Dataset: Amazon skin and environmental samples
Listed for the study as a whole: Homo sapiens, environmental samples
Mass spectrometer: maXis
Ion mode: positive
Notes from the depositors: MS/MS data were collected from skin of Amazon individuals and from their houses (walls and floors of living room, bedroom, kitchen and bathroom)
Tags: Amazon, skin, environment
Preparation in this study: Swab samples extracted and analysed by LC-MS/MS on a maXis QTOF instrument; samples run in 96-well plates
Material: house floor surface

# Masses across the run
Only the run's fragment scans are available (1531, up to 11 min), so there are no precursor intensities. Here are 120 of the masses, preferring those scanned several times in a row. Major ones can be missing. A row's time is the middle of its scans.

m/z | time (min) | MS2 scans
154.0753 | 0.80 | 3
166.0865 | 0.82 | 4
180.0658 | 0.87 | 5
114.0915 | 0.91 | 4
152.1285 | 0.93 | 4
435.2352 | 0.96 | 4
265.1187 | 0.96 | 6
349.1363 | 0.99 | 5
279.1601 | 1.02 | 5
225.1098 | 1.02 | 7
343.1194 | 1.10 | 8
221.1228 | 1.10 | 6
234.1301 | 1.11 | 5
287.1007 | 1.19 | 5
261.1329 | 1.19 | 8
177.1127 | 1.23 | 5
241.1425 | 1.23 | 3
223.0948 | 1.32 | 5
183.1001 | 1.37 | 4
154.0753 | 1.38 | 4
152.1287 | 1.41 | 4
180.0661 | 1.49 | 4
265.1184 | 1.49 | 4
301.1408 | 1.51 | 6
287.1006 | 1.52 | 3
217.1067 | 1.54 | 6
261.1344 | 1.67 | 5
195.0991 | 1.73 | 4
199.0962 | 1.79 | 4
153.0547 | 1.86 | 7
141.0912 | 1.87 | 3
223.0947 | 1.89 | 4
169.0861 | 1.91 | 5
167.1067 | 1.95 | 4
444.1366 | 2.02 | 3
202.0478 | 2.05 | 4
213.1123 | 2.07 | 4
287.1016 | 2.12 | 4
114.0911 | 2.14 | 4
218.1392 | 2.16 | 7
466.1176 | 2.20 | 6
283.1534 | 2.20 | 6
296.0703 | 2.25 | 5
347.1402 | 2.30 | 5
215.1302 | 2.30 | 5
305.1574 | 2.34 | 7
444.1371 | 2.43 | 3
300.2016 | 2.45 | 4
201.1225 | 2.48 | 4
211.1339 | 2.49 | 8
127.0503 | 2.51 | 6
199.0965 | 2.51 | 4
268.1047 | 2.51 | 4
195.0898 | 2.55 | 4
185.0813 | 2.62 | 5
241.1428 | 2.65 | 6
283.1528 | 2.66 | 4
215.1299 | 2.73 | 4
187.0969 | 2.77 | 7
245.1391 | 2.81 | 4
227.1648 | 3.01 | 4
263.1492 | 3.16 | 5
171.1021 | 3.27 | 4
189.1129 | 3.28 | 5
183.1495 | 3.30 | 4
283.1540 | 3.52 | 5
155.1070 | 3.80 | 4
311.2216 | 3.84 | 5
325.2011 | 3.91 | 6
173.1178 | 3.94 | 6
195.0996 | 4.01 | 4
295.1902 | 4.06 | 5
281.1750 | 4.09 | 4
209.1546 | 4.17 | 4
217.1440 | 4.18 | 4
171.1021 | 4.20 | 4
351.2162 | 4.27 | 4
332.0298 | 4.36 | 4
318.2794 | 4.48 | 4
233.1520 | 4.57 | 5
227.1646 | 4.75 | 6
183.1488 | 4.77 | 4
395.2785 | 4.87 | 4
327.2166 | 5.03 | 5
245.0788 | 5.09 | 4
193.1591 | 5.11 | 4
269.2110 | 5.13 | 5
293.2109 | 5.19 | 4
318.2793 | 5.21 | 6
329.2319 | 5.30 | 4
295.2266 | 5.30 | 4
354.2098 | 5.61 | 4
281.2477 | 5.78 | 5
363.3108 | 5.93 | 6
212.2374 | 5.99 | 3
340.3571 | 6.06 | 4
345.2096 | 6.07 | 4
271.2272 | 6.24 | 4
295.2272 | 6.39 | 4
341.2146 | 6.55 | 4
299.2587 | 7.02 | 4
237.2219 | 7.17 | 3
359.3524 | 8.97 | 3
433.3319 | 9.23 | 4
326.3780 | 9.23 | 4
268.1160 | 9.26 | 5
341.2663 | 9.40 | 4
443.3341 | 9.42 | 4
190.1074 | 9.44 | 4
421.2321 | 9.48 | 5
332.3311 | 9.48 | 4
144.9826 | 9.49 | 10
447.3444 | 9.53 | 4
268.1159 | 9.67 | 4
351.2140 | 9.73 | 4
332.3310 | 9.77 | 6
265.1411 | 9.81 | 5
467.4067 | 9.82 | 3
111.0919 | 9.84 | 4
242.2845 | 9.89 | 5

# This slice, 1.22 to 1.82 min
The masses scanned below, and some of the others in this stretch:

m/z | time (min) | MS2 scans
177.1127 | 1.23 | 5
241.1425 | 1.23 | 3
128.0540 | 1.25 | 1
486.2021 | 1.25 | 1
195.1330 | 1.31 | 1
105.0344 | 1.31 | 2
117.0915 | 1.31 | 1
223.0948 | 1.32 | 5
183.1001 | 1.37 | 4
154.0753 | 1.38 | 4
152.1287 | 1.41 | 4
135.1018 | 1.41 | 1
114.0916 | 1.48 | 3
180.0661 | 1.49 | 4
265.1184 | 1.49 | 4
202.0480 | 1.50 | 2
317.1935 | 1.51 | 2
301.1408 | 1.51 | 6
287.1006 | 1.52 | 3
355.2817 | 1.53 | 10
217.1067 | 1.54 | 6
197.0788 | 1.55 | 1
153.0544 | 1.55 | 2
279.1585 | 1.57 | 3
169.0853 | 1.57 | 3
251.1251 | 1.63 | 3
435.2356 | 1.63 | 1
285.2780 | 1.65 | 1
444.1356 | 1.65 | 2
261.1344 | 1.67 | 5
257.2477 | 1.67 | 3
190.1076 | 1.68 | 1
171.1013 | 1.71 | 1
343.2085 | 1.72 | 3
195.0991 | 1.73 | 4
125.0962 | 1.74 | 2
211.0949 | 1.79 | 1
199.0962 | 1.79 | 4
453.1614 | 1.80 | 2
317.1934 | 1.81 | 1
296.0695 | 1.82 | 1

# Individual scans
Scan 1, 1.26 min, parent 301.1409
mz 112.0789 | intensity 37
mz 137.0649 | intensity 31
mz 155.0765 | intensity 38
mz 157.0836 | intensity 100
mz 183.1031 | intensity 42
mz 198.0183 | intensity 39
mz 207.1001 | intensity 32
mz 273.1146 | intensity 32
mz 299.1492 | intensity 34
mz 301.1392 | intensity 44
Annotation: Ion formula probably C16H22NaO4+. A better scan would help confirm this. Much of the strong signal is not assigned to this ion.

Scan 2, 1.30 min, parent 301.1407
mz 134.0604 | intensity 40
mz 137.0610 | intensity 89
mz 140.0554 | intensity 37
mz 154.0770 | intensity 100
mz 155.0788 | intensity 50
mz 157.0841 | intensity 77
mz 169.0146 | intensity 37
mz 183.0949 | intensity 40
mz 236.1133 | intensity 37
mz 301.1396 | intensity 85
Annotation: Ion formula probably C16H22NaO4+. A better scan would help confirm this. Much of the strong signal is not assigned to this ion.

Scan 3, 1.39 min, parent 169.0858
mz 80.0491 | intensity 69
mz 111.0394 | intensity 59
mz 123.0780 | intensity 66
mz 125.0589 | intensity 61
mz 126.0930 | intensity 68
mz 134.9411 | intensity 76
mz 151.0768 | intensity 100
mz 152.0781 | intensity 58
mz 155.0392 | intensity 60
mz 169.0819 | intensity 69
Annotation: No confident match or formula.

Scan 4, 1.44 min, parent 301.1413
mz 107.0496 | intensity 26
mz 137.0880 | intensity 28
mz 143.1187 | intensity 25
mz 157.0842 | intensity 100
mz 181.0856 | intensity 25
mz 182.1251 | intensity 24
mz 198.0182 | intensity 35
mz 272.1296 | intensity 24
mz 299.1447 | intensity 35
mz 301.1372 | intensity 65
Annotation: Low-mass fragments fit 143.1187 C7H15N2O+, 107.0496 C7H7O+.

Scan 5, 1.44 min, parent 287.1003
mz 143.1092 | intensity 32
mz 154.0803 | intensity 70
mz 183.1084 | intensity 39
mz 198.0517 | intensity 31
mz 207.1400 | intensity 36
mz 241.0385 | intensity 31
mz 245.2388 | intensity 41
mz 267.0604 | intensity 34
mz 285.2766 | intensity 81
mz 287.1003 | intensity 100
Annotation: The ion is C13H16N2NaO4+. Another ion of the same compound would help confirm this.

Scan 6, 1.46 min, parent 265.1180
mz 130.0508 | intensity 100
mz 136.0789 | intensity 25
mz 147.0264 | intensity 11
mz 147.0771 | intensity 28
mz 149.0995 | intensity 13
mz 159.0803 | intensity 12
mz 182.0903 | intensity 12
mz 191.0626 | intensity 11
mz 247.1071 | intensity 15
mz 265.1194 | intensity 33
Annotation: [M+H]+ of C13H16N2O4; best candidate, uncertain: Phenylacetylglutamine, NC(=O)CCC(NC(=O)Cc1ccccc1)C(=O)O.
Peaks:
- 130.0508: C5H8NO3+
- 147.0771: C5H11N2O3+
- 159.0803: C11H11O+
- 247.1071: C13H15N2O3+
- 265.1194: C13H17N2O4+ (precursor)
Candidates for C13H16N2O4 [M+H]+, with the chance of each:
- Phenylacetylglutamine, NC(=O)CCC(NC(=O)Cc1ccccc1)C(=O)O: 0.56
- none of these: 0.44

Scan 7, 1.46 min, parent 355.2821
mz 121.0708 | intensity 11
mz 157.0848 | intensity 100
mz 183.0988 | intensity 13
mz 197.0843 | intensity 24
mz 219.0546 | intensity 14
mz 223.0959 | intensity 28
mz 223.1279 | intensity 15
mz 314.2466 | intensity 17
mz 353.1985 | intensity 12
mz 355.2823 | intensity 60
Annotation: No annotation.

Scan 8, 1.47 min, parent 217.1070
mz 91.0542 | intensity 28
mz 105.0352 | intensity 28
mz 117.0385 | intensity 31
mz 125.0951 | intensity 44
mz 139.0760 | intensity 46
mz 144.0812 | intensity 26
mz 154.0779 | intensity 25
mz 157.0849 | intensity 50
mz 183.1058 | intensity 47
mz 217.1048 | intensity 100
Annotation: Mass differences fit C2H4O2 to 157.0849. Low-mass fragments fit 144.0812 C10H10N+.

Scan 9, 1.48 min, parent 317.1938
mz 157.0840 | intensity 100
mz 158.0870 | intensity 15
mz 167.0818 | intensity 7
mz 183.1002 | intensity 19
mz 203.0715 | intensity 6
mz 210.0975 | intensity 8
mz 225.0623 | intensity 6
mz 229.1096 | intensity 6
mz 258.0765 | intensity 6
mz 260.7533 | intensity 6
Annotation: Ion formula probably C14H30NaO6+.
Peaks:
- 157.0840: C6H14NaO3+
- 183.1002: C8H16NaO3+

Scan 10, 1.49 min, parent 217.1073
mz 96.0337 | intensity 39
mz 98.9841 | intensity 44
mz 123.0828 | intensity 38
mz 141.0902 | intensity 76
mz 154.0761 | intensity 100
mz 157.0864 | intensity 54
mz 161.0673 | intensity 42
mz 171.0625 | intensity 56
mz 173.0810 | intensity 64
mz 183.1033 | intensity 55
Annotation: Mass differences fit C2H4O2 to 157.0864. Low-mass fragments fit 157.0864 C8H13O3+.

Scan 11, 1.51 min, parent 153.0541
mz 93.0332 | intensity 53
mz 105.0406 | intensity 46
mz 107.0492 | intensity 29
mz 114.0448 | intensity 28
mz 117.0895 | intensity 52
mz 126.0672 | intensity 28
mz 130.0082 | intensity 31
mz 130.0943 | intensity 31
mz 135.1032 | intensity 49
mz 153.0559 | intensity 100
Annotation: Ion formula probably C8H9O3+. Much of the strong signal is not assigned to this ion.

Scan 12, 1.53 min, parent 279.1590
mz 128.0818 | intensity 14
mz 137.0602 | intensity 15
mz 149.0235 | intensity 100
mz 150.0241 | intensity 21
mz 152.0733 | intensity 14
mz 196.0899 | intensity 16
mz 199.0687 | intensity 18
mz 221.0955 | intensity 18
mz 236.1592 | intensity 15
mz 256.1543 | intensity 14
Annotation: C16H23O4+; most likely C16H22O4 as [M+H]+. No structure assigned. Much of the strong signal is not assigned to this ion.

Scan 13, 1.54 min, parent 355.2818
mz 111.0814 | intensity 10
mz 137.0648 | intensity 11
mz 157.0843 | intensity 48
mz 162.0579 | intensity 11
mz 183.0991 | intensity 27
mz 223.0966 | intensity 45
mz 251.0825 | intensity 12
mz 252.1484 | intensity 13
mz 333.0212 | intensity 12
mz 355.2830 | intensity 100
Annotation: Low-mass fragments fit 111.0814 C7H11O+.

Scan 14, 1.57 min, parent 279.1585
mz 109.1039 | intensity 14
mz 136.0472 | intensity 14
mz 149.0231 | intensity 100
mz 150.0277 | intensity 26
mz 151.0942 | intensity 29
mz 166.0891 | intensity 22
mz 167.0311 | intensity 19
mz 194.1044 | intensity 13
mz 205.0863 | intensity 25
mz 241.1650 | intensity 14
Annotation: Ion formula probably C16H23O4+. Much of the strong signal is not assigned to this ion.

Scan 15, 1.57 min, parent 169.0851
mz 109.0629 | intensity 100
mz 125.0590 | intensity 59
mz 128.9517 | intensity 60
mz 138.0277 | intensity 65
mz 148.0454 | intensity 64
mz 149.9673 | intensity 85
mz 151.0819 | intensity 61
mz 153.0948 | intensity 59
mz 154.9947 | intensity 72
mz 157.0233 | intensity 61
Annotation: Mass differences fit C2H4O2 to 109.0629.

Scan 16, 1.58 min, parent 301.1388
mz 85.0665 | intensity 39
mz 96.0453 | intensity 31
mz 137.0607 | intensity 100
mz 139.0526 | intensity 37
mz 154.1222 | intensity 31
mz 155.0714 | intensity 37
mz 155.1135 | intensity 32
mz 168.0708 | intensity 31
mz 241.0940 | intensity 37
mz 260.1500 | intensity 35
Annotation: Comes out with scan 12, and the two masses fit one molecule, C16H22O4, as [M+H]+ there and [M+Na]+ here. Going by this scan only: Low-mass fragments fit 137.0607 C8H9O2+, 96.0453 C5H6NO+.

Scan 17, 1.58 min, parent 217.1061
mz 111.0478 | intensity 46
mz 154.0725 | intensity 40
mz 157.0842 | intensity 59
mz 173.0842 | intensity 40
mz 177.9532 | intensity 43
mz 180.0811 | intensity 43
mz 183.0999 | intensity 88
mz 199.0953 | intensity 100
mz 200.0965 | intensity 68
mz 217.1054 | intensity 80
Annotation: Mass differences fit H2O to 199.0953, C2H4O2 to 157.0842.

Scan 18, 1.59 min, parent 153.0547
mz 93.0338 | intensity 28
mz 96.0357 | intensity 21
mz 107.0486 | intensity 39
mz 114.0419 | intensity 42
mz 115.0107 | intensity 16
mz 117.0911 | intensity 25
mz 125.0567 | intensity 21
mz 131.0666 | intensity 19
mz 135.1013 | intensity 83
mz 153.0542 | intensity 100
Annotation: C8H9O3+; most likely C8H8O3 as [M+H]+. No structure assigned. Much of the strong signal is not assigned to this ion.

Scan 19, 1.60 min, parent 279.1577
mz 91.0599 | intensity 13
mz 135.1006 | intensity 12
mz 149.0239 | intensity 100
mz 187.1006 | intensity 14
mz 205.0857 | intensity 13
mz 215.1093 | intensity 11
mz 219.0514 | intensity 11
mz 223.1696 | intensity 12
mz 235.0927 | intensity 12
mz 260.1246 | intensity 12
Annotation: Ion formula probably C16H23O4+. A better scan would help confirm this.
Peaks:
- 135.1006: C6H15O3+
- 149.0239: C8H5O3+
- 205.0857: C12H13O3+
- 223.1696: C14H23O2+

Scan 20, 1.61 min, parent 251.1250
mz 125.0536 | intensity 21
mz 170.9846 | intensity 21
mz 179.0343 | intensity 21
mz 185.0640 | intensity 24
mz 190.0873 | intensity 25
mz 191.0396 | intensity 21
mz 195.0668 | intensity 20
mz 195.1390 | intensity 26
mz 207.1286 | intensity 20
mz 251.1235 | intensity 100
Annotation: Ion formula probably C12H20NaO4+. A better scan would help confirm this. Much of the strong signal is not assigned to this ion.

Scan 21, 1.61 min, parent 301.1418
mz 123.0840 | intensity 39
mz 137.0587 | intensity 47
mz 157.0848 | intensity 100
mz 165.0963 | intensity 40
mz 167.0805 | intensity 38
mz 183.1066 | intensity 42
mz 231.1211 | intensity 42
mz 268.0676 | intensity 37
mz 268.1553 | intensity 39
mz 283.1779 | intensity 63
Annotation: Comes out with scan 12, and together they fit one molecule, C16H22O4, as [M+H]+ there and [M+Na]+ here. From this scan alone: No confident match or formula.

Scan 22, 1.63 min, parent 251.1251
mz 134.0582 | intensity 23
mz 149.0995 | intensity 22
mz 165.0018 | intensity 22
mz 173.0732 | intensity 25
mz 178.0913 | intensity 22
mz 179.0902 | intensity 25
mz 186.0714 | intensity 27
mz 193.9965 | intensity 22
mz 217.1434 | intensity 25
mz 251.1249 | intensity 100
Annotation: Not annotated.

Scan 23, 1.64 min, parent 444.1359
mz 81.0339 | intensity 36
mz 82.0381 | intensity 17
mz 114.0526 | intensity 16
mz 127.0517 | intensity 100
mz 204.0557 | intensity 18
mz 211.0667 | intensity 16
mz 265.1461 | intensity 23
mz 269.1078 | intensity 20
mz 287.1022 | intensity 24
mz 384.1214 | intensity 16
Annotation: Ion formula probably C16H22N5O10+.
Peaks:
- 81.0339: C5H5O+
- 211.0667: C4H11N4O6+
- 269.1078: C7H17N4O7+
- 287.1022: C15H15N2O4+

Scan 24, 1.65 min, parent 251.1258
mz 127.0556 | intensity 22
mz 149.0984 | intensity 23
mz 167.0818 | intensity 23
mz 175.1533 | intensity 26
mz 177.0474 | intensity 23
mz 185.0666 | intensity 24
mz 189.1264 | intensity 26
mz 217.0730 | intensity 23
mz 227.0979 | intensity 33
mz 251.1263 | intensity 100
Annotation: Ion formula probably C12H20NaO4+. Much of the strong signal is not assigned to this ion.

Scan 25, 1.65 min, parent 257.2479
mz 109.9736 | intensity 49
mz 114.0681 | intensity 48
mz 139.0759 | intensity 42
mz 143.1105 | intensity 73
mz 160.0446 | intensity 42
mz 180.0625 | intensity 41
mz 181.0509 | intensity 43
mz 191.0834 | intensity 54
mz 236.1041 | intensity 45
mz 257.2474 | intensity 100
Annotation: Ion formula probably C16H33O2+. Much of the strong signal is not assigned to this ion.

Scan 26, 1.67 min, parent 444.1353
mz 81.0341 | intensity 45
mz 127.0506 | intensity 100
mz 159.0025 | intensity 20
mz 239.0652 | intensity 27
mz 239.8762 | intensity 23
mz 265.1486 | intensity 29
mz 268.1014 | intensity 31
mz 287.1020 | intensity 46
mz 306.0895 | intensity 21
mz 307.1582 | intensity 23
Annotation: Tentatively Cc1cn(C2CC(N=[N+]=[N-])C(COC3OC(C(=O)O)C(O)C(O)C3O)O2)c(=O)[nH]c1=O or a related isomer (C16H21N5O10, [M+H]+).
Peaks:
- 81.0341: C5H5O+
- 127.0506: C5H7N2O2+
- 239.0652: C10H11N2O5+
- 287.1020: C15H15N2O4+
- 306.0895: C5H16N5O10+

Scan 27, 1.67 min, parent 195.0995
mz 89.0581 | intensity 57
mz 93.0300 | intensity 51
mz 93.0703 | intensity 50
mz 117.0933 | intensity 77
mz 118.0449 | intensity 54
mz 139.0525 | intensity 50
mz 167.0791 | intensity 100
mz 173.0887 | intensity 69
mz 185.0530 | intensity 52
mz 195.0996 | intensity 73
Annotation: Ion formula probably C9H16NaO3+. Another ion of the same compound would help confirm this. Much of the strong signal is not assigned to this ion.

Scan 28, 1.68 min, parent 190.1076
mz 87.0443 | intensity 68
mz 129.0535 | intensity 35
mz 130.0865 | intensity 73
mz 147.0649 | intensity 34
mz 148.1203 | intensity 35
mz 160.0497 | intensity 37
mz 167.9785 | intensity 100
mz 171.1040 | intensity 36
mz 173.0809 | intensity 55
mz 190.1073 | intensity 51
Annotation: The ion is C8H16NO4+. Much of the strong signal is not assigned to this ion.

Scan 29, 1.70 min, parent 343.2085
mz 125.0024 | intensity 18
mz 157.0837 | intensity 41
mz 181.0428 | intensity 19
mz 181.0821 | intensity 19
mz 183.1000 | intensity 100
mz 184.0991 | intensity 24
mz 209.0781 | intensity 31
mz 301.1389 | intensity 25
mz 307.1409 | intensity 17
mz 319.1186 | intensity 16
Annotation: Ion formula probably C16H32NaO6+. A better scan would help confirm this. Much of the strong signal is not assigned to this ion.

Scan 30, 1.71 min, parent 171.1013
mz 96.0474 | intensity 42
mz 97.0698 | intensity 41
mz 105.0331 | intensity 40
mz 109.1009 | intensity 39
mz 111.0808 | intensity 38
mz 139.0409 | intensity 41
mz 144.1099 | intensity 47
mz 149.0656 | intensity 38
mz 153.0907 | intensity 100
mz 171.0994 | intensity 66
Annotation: Mass differences fit H2O to 153.0907, C2H4O2 to 111.0808. Low-mass fragments fit 111.0808 C7H11O+, 109.1009 C8H13+.

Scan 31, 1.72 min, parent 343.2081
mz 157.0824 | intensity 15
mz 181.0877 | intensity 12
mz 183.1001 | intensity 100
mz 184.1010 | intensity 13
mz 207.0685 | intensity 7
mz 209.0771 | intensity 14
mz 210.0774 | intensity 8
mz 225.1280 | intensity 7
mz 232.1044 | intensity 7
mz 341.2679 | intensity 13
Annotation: Ion formula probably C16H32NaO6+. A better scan would help confirm this.
Peaks:
- 183.1001: C8H16NaO3+

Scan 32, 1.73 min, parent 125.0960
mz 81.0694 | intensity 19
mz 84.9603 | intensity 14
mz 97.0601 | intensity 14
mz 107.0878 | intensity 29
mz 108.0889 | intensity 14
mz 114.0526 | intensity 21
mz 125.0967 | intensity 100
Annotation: Ion formula probably C8H13O+. A better scan would help confirm this.

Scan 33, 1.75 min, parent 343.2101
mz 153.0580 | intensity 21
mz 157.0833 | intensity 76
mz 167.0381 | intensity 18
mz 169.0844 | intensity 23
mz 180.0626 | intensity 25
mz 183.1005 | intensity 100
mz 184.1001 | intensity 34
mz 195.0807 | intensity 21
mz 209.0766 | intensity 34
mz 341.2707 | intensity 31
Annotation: Ion formula probably C16H32NaO6+. A better scan would help confirm this. Much of the strong signal is not assigned to this ion.

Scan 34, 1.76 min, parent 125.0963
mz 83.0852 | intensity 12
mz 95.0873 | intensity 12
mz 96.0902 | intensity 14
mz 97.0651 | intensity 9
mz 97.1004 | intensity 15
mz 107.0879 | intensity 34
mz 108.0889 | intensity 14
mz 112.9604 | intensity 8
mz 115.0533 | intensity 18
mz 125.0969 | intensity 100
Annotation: C8H13O+; most likely C8H12O as [M+H]+. No structure assigned.

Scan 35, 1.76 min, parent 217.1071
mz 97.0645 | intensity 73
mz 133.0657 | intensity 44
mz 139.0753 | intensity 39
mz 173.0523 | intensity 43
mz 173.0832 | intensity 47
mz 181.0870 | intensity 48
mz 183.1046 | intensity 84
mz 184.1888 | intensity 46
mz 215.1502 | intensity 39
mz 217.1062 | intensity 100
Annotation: Ion formula probably C10H17O5+. Another ion of the same compound would help confirm this. Much of the strong signal is not assigned to this ion.

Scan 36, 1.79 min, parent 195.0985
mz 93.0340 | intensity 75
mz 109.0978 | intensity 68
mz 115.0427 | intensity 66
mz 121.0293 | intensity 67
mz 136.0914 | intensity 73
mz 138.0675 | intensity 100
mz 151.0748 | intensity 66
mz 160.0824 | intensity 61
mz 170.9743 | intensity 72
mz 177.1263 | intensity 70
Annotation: Mass differences fit C3H2O3 to 109.0978.

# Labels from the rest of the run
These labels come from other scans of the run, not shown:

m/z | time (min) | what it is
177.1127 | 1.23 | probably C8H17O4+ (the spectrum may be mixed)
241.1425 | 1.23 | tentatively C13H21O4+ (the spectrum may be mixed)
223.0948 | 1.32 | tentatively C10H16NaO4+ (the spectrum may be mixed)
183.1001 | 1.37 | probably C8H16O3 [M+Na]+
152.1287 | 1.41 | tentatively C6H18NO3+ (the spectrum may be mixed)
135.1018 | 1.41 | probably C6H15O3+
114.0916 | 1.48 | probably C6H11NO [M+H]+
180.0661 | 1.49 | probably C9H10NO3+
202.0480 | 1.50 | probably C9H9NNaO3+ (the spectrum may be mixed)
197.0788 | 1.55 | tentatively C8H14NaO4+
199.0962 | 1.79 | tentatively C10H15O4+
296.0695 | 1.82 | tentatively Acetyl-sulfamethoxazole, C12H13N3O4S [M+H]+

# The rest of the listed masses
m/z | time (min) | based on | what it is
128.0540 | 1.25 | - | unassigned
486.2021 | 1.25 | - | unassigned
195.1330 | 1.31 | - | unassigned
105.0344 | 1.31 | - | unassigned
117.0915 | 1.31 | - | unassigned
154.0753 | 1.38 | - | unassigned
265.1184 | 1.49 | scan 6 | tentatively Phenylacetylglutamine, C13H16N2O4 [M+H]+
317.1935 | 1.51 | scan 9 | tentatively C14H30NaO6+
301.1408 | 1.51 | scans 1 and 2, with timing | probably [M+Na]+ of the molecule that gives 279.1585 (C16H22O4)
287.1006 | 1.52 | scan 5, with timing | probably [M+Na]+ of the molecule that gives 265.1184 (tentatively Phenylacetylglutamine)
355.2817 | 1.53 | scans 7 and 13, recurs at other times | unassigned (perhaps background, or a peak's tail)
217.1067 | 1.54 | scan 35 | tentatively C10H17O5+ (the spectrum may be mixed)
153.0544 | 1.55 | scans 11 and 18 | probably C8H8O3 [M+H]+ (the spectrum may be mixed)
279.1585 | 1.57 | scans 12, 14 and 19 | probably C16H22O4 [M+H]+ (the spectrum may be mixed)
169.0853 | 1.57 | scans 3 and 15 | unassigned
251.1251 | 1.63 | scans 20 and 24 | tentatively C12H20NaO4+ (the spectrum may be mixed)
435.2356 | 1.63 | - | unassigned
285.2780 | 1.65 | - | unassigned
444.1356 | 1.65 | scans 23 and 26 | tentatively Cc1cn(C2CC(N=[N+]=[N-])C(COC3OC(C(=O)O)C(O)C(O)C3O)O2)c(=O)[nH]c1=O or an isomer, C16H21N5O10 [M+H]+
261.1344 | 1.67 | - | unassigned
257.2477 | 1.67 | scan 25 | tentatively C16H33O2+ (the spectrum may be mixed)
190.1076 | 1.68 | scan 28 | probably C8H16NO4+ (the spectrum may be mixed)
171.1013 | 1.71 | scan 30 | unassigned
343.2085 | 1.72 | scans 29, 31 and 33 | tentatively C16H32NaO6+ (the spectrum may be mixed)
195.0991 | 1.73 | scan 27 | tentatively C9H16NaO3+ (the spectrum may be mixed)
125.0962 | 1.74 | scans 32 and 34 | probably C8H12O [M+H]+
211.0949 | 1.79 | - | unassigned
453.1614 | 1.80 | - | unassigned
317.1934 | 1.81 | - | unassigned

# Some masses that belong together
- At 1.49 min, 2 masses probably come from one molecule, tentatively Phenylacetylglutamine (C13H16N2O4): 265.1184 [M+H]+ and 287.1006 [M+Na]+.
- At 1.57 min, 2 masses probably come from one molecule, C16H22O4: 279.1585 [M+H]+ and 301.1408 [M+Na]+.